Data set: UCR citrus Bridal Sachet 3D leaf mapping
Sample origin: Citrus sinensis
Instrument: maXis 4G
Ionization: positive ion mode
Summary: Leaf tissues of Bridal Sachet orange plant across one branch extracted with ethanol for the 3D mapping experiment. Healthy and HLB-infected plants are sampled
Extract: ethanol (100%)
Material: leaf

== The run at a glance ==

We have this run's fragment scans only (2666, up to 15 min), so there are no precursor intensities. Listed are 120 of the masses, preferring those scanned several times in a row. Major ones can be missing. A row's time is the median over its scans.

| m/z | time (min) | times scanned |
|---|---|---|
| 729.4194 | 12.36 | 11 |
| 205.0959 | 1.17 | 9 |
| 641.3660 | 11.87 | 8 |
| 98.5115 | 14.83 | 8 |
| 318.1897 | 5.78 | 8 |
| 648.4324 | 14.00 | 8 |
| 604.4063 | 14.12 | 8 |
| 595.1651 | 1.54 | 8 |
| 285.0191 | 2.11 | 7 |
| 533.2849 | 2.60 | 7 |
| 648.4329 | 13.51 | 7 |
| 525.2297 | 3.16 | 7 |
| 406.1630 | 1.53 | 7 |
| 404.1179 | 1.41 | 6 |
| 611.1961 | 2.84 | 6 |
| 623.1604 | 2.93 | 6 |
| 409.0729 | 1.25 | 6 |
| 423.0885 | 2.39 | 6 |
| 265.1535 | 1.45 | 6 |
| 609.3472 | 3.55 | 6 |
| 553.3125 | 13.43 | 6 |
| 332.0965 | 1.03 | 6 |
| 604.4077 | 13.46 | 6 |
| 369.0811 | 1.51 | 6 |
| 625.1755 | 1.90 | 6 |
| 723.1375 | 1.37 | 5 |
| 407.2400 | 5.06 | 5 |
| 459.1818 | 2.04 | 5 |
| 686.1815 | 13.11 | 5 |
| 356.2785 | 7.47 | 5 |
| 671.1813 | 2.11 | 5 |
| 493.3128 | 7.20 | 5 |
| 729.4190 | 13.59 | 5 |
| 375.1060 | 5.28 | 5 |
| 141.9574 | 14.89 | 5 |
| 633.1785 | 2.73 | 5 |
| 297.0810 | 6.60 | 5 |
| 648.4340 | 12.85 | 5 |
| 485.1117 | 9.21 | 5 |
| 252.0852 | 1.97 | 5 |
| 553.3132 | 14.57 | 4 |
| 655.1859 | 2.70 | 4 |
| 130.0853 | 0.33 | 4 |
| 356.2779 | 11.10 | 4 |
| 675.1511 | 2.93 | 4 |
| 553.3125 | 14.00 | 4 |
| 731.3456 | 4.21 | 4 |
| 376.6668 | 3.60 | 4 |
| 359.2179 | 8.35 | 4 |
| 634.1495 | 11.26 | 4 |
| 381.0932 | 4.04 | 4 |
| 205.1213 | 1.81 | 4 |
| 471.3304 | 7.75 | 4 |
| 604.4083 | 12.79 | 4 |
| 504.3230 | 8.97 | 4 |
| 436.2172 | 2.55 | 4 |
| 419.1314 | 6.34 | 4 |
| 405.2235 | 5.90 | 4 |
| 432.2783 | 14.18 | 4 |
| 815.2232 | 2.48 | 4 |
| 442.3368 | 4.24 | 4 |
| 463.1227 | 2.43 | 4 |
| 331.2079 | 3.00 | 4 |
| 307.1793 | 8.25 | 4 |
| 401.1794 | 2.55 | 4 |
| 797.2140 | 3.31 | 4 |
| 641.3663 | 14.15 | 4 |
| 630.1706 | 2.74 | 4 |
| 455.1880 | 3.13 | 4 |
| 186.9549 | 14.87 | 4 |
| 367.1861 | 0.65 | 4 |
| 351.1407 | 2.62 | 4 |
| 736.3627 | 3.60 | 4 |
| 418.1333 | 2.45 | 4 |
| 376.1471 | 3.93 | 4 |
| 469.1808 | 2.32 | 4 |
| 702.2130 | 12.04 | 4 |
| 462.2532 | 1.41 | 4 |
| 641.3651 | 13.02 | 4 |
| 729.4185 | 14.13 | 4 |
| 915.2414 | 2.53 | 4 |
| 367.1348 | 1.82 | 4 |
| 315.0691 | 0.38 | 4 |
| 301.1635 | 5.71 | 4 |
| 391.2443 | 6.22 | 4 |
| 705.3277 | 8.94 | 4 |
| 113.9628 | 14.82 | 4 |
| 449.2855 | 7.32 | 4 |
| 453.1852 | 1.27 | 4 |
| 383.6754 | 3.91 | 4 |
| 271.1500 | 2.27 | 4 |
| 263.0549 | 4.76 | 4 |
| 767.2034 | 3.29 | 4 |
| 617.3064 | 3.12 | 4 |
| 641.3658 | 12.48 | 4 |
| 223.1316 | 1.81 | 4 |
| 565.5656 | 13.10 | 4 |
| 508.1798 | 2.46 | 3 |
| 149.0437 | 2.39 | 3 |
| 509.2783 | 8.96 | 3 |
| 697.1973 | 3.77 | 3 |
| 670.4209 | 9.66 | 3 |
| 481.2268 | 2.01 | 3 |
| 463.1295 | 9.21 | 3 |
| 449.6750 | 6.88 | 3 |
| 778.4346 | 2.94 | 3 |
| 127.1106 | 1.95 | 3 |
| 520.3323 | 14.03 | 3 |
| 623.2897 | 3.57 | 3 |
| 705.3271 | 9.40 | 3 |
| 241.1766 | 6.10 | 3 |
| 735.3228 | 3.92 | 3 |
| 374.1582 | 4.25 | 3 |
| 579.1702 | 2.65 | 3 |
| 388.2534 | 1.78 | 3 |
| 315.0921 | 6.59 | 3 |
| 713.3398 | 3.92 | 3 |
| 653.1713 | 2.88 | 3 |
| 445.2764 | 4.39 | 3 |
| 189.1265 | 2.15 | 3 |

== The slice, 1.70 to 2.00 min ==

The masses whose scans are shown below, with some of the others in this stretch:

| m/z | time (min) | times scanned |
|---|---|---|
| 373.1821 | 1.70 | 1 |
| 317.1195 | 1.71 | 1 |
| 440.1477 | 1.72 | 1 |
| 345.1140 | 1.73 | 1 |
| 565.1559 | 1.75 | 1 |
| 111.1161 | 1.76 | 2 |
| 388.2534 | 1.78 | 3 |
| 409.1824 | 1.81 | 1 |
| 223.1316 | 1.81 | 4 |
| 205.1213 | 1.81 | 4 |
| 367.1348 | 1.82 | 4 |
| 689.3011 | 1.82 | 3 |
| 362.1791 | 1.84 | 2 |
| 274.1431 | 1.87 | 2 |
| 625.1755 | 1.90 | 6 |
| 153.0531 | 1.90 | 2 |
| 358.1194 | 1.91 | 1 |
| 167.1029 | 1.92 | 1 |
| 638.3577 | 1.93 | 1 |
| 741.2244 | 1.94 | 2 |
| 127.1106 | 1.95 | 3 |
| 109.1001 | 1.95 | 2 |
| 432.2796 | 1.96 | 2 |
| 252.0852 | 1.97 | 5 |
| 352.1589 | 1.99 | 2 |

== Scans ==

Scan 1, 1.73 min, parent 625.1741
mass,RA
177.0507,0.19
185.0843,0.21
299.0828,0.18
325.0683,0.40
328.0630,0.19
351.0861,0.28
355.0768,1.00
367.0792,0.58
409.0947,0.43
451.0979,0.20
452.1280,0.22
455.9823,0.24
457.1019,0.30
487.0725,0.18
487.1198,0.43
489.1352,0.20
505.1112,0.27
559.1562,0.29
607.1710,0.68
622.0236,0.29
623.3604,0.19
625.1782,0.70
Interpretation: Tentative composition C28H33O16+. Estimated probability 0.82.
Annotated peaks:
  625.1782: precursor
  505.1112: C27H21O10+
  489.1352: C24H25O11+
  487.1198: C24H23O11+
  487.0725: C19H19O15+
  409.0947: C15H21O13+
  367.0792: C20H15O7+
  355.0768: C19H15O7+
  351.0861: C20H15O6+
  325.0683: C18H13O6+

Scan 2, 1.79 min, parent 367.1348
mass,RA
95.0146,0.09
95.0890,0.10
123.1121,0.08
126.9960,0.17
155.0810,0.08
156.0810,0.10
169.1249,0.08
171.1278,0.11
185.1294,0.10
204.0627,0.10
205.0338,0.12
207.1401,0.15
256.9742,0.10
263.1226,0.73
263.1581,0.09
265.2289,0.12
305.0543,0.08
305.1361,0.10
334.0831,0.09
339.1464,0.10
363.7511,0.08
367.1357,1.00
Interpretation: Composition C16H24NaO8+; not identified further. This scan alone may not settle the call.

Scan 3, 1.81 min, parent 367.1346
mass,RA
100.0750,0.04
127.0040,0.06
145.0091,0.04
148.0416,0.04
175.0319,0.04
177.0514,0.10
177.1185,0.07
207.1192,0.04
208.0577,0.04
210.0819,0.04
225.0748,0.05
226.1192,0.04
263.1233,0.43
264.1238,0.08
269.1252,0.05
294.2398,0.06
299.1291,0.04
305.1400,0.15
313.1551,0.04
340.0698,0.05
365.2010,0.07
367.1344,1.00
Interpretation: Composition C16H24NaO8+; not identified further. This scan alone may not settle the call.

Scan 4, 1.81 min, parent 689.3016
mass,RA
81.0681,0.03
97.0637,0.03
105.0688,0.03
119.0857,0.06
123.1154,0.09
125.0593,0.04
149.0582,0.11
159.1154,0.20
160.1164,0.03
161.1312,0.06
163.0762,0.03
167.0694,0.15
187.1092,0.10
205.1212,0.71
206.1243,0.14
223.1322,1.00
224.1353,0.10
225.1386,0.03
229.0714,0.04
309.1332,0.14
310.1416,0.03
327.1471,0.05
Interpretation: Tentative composition C32H49O16+. Estimated probability 0.62.
Annotated peaks:
  309.1332: C16H21O6+
  223.1322: C13H19O3+
  205.1212: C13H17O2+
  187.1092: C13H15O+
  167.0694: C9H11O3+
  161.1312: C12H17+
  159.1154: C12H15+
  149.0582: C9H9O2+
  123.1154: C9H15+
  119.0857: C9H11+

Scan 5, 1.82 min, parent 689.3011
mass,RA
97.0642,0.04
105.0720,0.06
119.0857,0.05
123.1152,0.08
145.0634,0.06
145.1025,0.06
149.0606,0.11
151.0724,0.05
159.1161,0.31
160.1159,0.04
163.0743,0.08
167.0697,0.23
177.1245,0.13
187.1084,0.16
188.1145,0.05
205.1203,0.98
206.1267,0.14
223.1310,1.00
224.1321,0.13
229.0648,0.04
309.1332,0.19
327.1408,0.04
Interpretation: Tentative composition C32H49O16+. Estimated probability 0.62.
Annotated peaks:
  327.1408: C16H23O7+
  309.1332: C16H21O6+
  229.0648: C17H9O+
  223.1310: C13H19O3+
  205.1203: C13H17O2+
  167.0697: C9H11O3+
  163.0743: C10H11O2+
  159.1161: C12H15+
  149.0606: C9H9O2+
  145.0634: C10H9O+
  123.1152: C9H15+
  119.0857: C9H11+
  97.0642: C6H9O+

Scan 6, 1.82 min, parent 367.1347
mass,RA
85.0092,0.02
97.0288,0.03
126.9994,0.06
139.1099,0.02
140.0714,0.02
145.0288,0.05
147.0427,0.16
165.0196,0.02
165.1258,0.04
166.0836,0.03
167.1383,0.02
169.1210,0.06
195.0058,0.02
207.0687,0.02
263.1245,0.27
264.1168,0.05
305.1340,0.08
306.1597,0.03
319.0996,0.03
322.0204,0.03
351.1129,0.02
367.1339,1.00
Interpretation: Tentative composition C16H24NaO8+. This scan alone may not settle the call. Estimated probability 0.72.
Annotated peaks:
  367.1339: precursor
  305.1340: C15H22NaO5+ loss of CH2O3
  167.1383: C9H20NaO+
  145.0288: C9H5O2+
  126.9994: C3H4NaO4+
  97.0288: C5H5O2+

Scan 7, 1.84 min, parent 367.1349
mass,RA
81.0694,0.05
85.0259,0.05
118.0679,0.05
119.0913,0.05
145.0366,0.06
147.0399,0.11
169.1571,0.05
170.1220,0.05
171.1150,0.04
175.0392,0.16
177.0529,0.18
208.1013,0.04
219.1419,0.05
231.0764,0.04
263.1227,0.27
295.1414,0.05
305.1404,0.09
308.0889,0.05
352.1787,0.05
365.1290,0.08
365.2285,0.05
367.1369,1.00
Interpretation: Tentative composition C16H24NaO8+. This scan alone may not settle the call. Estimated probability 0.73.
Annotated peaks:
  367.1369: precursor
  263.1227: C13H20NaO4+
  175.0392: C10H7O3+
  169.1571: C11H21O+
  147.0399: C7H8NaO2+
  85.0259: C2H6NaO2+
  81.0694: C6H9+

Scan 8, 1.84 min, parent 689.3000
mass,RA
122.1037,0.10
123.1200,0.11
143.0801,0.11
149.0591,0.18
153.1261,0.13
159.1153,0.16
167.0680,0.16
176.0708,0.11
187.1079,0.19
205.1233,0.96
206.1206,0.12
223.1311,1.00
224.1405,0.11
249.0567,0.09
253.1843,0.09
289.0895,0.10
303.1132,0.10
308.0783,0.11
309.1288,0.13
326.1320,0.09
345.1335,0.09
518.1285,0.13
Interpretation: Composition C32H49O16+; not identified further. This ion alone may not settle the call. Estimated probability 0.92.
Annotated peaks:
  345.1335: C19H21O6+
  303.1132: C24H15+
  289.0895: C12H17O8+
  223.1311: C13H19O3+
  205.1233: C13H17O2+
  167.0680: C9H11O3+
  159.1153: C12H15+
  153.1261: C10H17O+
  149.0591: C9H9O2+

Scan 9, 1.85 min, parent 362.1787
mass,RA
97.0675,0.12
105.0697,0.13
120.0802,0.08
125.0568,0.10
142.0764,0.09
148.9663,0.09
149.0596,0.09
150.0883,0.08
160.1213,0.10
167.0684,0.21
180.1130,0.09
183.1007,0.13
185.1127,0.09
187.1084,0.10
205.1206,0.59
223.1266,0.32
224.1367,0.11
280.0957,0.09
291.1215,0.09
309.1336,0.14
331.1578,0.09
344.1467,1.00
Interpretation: C16H28NO8+; most likely C16H24O8 as [M+NH4]+. No structure assigned. This scan alone may not settle the call. Estimated probability 0.81.
Annotated peaks:
  309.1336: C16H21O6+ loss of 2 H2O + NH3
  291.1215: C16H19O5+
  205.1206: C13H17O2+
  183.1007: C10H15O3+
  167.0684: C9H11O3+
  149.0596: C9H9O2+
  105.0697: C8H9+

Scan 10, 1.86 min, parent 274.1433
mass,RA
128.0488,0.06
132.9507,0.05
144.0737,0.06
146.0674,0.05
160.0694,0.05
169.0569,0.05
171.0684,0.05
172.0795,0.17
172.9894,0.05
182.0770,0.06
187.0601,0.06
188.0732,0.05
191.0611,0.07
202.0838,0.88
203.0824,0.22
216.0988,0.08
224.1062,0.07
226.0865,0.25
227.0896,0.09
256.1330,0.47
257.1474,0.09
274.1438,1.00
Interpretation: Tentative composition C16H20NO3+. Estimated probability 0.83.
Annotated peaks:
  274.1438: precursor
  256.1330: C16H18NO2+ loss of H2O
  226.0865: C14H12NO2+
  224.1062: C15H14NO+
  216.0988: C13H14NO2+ loss of C3H6O
  202.0838: C12H12NO2+ loss of C4H8O
  128.0488: C9H6N+

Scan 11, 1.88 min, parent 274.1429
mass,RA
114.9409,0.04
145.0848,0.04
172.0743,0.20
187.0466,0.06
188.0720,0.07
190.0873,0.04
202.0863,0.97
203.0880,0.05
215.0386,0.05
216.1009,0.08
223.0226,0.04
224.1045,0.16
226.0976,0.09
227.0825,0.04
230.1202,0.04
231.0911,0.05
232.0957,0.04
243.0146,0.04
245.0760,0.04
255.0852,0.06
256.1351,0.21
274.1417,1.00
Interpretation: Composition C16H20NO3+; not identified further. Estimated probability 0.98.
Annotated peaks:
  274.1417: precursor
  256.1351: C16H18NO2+ loss of H2O
  224.1045: C15H14NO+
  216.1009: C13H14NO2+ loss of C3H6O
  202.0863: C12H12NO2+ loss of C4H8O
  190.0873: C11H12NO2+ loss of C5H8O
  188.0720: C11H10NO2+ loss of C5H10O
  172.0743: C11H10NO+
  145.0848: C7H13O3+

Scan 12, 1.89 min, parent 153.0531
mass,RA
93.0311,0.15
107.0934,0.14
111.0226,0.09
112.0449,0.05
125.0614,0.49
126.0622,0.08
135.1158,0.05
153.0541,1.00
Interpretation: C8H9O3+; most likely C8H8O3 as [M+H]+. No structure assigned.

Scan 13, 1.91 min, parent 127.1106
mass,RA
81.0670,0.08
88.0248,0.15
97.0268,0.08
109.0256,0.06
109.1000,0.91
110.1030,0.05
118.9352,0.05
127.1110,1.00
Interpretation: C8H15O+; most likely C8H14O as [M+H]+. No structure assigned. Estimated probability 0.74.
Annotated peaks:
  127.1110: precursor
  109.1000: C8H13+ loss of H2O
Chance of each structure for C8H14O [M+H]+:
  sulcatone, CC(=O)CCC=C(C)C: 0.16
  5-Octen-2-one, CCC=CCCC(C)=O: 0.10
  Cyclooctanone, O=C1CCCCCCC1: 0.05
  5-Methyl-5-hepten-2-one, CC=C(C)CCC(C)=O: 0.04
  not listed: 0.65

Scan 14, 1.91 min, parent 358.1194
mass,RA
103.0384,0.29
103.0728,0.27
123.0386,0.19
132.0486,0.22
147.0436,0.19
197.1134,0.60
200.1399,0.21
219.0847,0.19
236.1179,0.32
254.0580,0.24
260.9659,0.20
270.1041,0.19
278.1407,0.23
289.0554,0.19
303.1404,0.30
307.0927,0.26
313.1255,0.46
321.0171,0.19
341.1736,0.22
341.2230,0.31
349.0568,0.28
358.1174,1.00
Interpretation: Low-mass fragments fit 103.0384 C4H7O3+. No formula scored well. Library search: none.

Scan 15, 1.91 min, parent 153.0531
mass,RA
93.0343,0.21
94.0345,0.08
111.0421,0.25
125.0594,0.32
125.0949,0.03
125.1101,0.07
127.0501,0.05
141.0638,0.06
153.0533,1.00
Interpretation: Vanillin, COc1cc(C=O)ccc1O; C8H8O3, [M+H]+. No standard was run. Estimated probability 0.92.
Annotated peaks:
  153.0533: precursor
  125.0594: C7H9O2+ loss of CO
  111.0421: C6H7O2+ loss of C2H2O
  93.0343: C6H5O+ loss of C2H4O2
Chance of each structure for C8H8O3 [M+H]+:
  Vanillin, COc1cc(C=O)ccc1O: 0.92
  not listed: 0.08

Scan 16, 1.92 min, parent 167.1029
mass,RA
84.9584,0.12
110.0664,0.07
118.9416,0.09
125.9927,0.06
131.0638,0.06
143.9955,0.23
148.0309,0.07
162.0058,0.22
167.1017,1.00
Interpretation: Tentative composition C6H11N6+. This scan alone may not settle the call.

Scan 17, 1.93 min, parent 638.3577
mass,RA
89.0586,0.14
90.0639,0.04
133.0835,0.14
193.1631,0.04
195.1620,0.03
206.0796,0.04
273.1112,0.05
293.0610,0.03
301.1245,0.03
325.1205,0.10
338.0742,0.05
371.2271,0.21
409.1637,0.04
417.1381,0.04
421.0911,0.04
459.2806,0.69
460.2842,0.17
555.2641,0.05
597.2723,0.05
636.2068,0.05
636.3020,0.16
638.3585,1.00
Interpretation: C26H56NO16+; most likely C26H52O16 as [M+NH4]+. No structure assigned. This scan alone may not settle the call. Estimated probability 0.87.
Annotated peaks:
  638.3585: precursor
  459.2806: C20H43O11+
  371.2271: C16H35O9+
  338.0742: C11H16NO11+
  325.1205: C23H17O2+
  273.1112: C16H17O4+
  206.0796: C11H12NO3+
  89.0586: C4H9O2+
Chance of each structure for C26H52O16 [M+NH4]+:
  OCCOCCOCCOCCOCCOCCOCCOCCOCCOCCOC1OC(CO)C(O)C(O)C1O (in silico): 0.17
  not listed: 0.83

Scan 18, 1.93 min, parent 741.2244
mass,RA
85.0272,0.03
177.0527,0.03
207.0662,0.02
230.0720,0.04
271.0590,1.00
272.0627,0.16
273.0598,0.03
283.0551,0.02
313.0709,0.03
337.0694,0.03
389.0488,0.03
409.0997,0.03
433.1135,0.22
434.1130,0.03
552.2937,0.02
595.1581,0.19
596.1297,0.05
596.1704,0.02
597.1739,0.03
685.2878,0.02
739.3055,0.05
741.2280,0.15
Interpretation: C33H41O19+; most likely C33H40O19 as [M+H]+. No structure assigned. Estimated probability 0.83.
Annotated peaks:
  741.2280: precursor
  595.1581: C27H31O15+
  271.0590: C15H11O5+

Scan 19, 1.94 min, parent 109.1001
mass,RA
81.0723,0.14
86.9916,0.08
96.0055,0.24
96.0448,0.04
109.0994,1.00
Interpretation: Composition C8H13+; not identified further. This scan alone may not settle the call.

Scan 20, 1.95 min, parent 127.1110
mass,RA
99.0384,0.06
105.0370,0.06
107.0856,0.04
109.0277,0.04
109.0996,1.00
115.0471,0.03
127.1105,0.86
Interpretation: C8H15O+; most likely C8H14O as [M+H]+. No structure assigned. Estimated probability 0.85.
Annotated peaks:
  127.1105: precursor
  109.0996: C8H13+ loss of H2O
Chance of each structure for C8H14O [M+H]+:
  sulcatone, CC(=O)CCC=C(C)C: 0.41
  5-Octen-2-one, CCC=CCCC(C)=O: 0.09
  not listed: 0.50

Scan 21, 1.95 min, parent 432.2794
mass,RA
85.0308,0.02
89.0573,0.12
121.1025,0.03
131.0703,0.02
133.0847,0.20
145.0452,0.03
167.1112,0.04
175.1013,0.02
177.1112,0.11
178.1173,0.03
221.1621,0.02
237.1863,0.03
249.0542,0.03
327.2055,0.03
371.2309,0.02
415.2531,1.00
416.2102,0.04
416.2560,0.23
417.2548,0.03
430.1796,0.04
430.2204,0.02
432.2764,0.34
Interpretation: Likely Nonaethylene glycol, OCCOCCOCCOCCOCCOCCOCCOCCOCCO (C18H38O10, [M+NH4]+). Estimated probability 0.84.
Annotated peaks:
  432.2764: precursor
  415.2531: C18H39O10+ loss of NH3
  177.1112: C8H17O4+ (*CCOCCOCCOCCO)
  133.0847: C6H13O3+ (*CCOCCOCCO)
Chance of each structure for C18H38O10 [M+NH4]+:
  Nonaethylene glycol, OCCOCCOCCOCCOCCOCCOCCOCCOCCO: 0.84
  not listed: 0.16

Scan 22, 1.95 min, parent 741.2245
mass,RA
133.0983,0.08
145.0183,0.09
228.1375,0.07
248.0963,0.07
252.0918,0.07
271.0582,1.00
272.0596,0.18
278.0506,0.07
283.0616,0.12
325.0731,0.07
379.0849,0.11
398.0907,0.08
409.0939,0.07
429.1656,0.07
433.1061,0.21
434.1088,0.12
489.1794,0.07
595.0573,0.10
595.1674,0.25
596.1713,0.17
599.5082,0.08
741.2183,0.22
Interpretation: Tentative composition C33H41O19+. Estimated probability 0.82.
Annotated peaks:
  741.2183: precursor
  595.1674: C27H31O15+
  489.1794: C18H33O15+
  379.0849: C14H19O12+
  283.0616: C16H11O5+
  271.0582: C15H11O5+

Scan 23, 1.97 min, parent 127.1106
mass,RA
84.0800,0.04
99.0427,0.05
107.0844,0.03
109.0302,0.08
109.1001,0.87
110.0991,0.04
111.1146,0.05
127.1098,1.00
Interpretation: C8H15O+; most likely C8H14O as [M+H]+. No structure assigned. This scan alone may not settle the call. Estimated probability 0.83.
Annotated peaks:
  127.1098: precursor
  109.1001: C8H13+ loss of H2O
Chance of each structure for C8H14O [M+H]+:
  sulcatone, CC(=O)CCC=C(C)C: 0.37
  5-Octen-2-one, CCC=CCCC(C)=O: 0.08
  not listed: 0.55

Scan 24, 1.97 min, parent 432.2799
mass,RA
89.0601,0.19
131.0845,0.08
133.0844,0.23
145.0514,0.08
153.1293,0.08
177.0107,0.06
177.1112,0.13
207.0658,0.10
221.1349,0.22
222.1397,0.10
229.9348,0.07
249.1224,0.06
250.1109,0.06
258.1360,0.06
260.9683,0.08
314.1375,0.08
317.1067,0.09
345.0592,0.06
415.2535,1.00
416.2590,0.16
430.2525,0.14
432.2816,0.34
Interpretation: Likely Nonaethylene glycol, OCCOCCOCCOCCOCCOCCOCCOCCOCCO (C18H38O10, [M+NH4]+). This scan alone may not settle the call. Estimated probability 0.80.
Annotated peaks:
  432.2816: precursor
  415.2535: C18H39O10+ loss of NH3
  207.0658: C11H11O4+
  177.1112: C8H17O4+ (*CCOCCOCCOCCO)
  133.0844: C6H13O3+ (*CCOCCOCCO)
  131.0845: C10H11+
  89.0601: C4H9O2+ (*CCOCCO)
Chance of each structure for C18H38O10 [M+NH4]+:
  Nonaethylene glycol, OCCOCCOCCOCCOCCOCCOCCOCCOCCO: 0.80
  not listed: 0.20

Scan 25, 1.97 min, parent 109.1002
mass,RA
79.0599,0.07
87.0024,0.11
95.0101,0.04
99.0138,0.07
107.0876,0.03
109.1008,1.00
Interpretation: Composition C8H13+; not identified further. This scan alone may not settle the call.

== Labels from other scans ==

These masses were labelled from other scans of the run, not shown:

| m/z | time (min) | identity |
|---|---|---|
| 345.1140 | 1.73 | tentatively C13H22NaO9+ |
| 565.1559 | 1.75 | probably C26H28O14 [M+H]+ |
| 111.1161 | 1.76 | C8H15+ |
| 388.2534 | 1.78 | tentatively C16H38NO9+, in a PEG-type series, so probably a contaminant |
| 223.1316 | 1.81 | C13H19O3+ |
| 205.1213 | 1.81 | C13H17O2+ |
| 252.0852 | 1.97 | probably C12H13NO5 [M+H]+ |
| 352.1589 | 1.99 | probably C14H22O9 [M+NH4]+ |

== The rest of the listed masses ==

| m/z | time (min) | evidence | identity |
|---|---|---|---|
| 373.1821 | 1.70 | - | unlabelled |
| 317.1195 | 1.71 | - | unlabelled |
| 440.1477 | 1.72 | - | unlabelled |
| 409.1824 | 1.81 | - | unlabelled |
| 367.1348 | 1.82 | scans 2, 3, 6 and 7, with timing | probably [M+Na]+ of the molecule that gives 362.1791 (C16H24O8) |
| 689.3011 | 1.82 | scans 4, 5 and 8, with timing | probably [2M+H]+ of the molecule that gives 362.1791 (C16H24O8) |
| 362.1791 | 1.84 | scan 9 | probably C16H24O8 [M+NH4]+ |
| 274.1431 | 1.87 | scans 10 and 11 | tentatively C16H20NO3+ |
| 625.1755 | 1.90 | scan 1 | tentatively C28H33O16+ |
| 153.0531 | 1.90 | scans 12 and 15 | Vanillin, C8H8O3 [M+H]+ |
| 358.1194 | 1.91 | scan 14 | unlabelled |
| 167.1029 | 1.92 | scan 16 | tentatively C6H11N6+ |
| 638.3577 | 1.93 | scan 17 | probably C26H52O16 [M+NH4]+ |
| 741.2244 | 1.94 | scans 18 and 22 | probably C33H40O19 [M+H]+ |
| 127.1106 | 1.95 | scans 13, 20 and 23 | probably C8H14O [M+H]+ |
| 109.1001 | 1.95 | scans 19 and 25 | probably C8H13+ |
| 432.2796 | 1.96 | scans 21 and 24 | likely Nonaethylene glycol, C18H38O10 [M+NH4]+, usually a lab contaminant |

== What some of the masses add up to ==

- At 1.84 min, 3 masses probably come from one molecule, C16H24O8: 362.1791 [M+NH4]+, 367.1348 [M+Na]+ and 689.3011 [2M+H]+.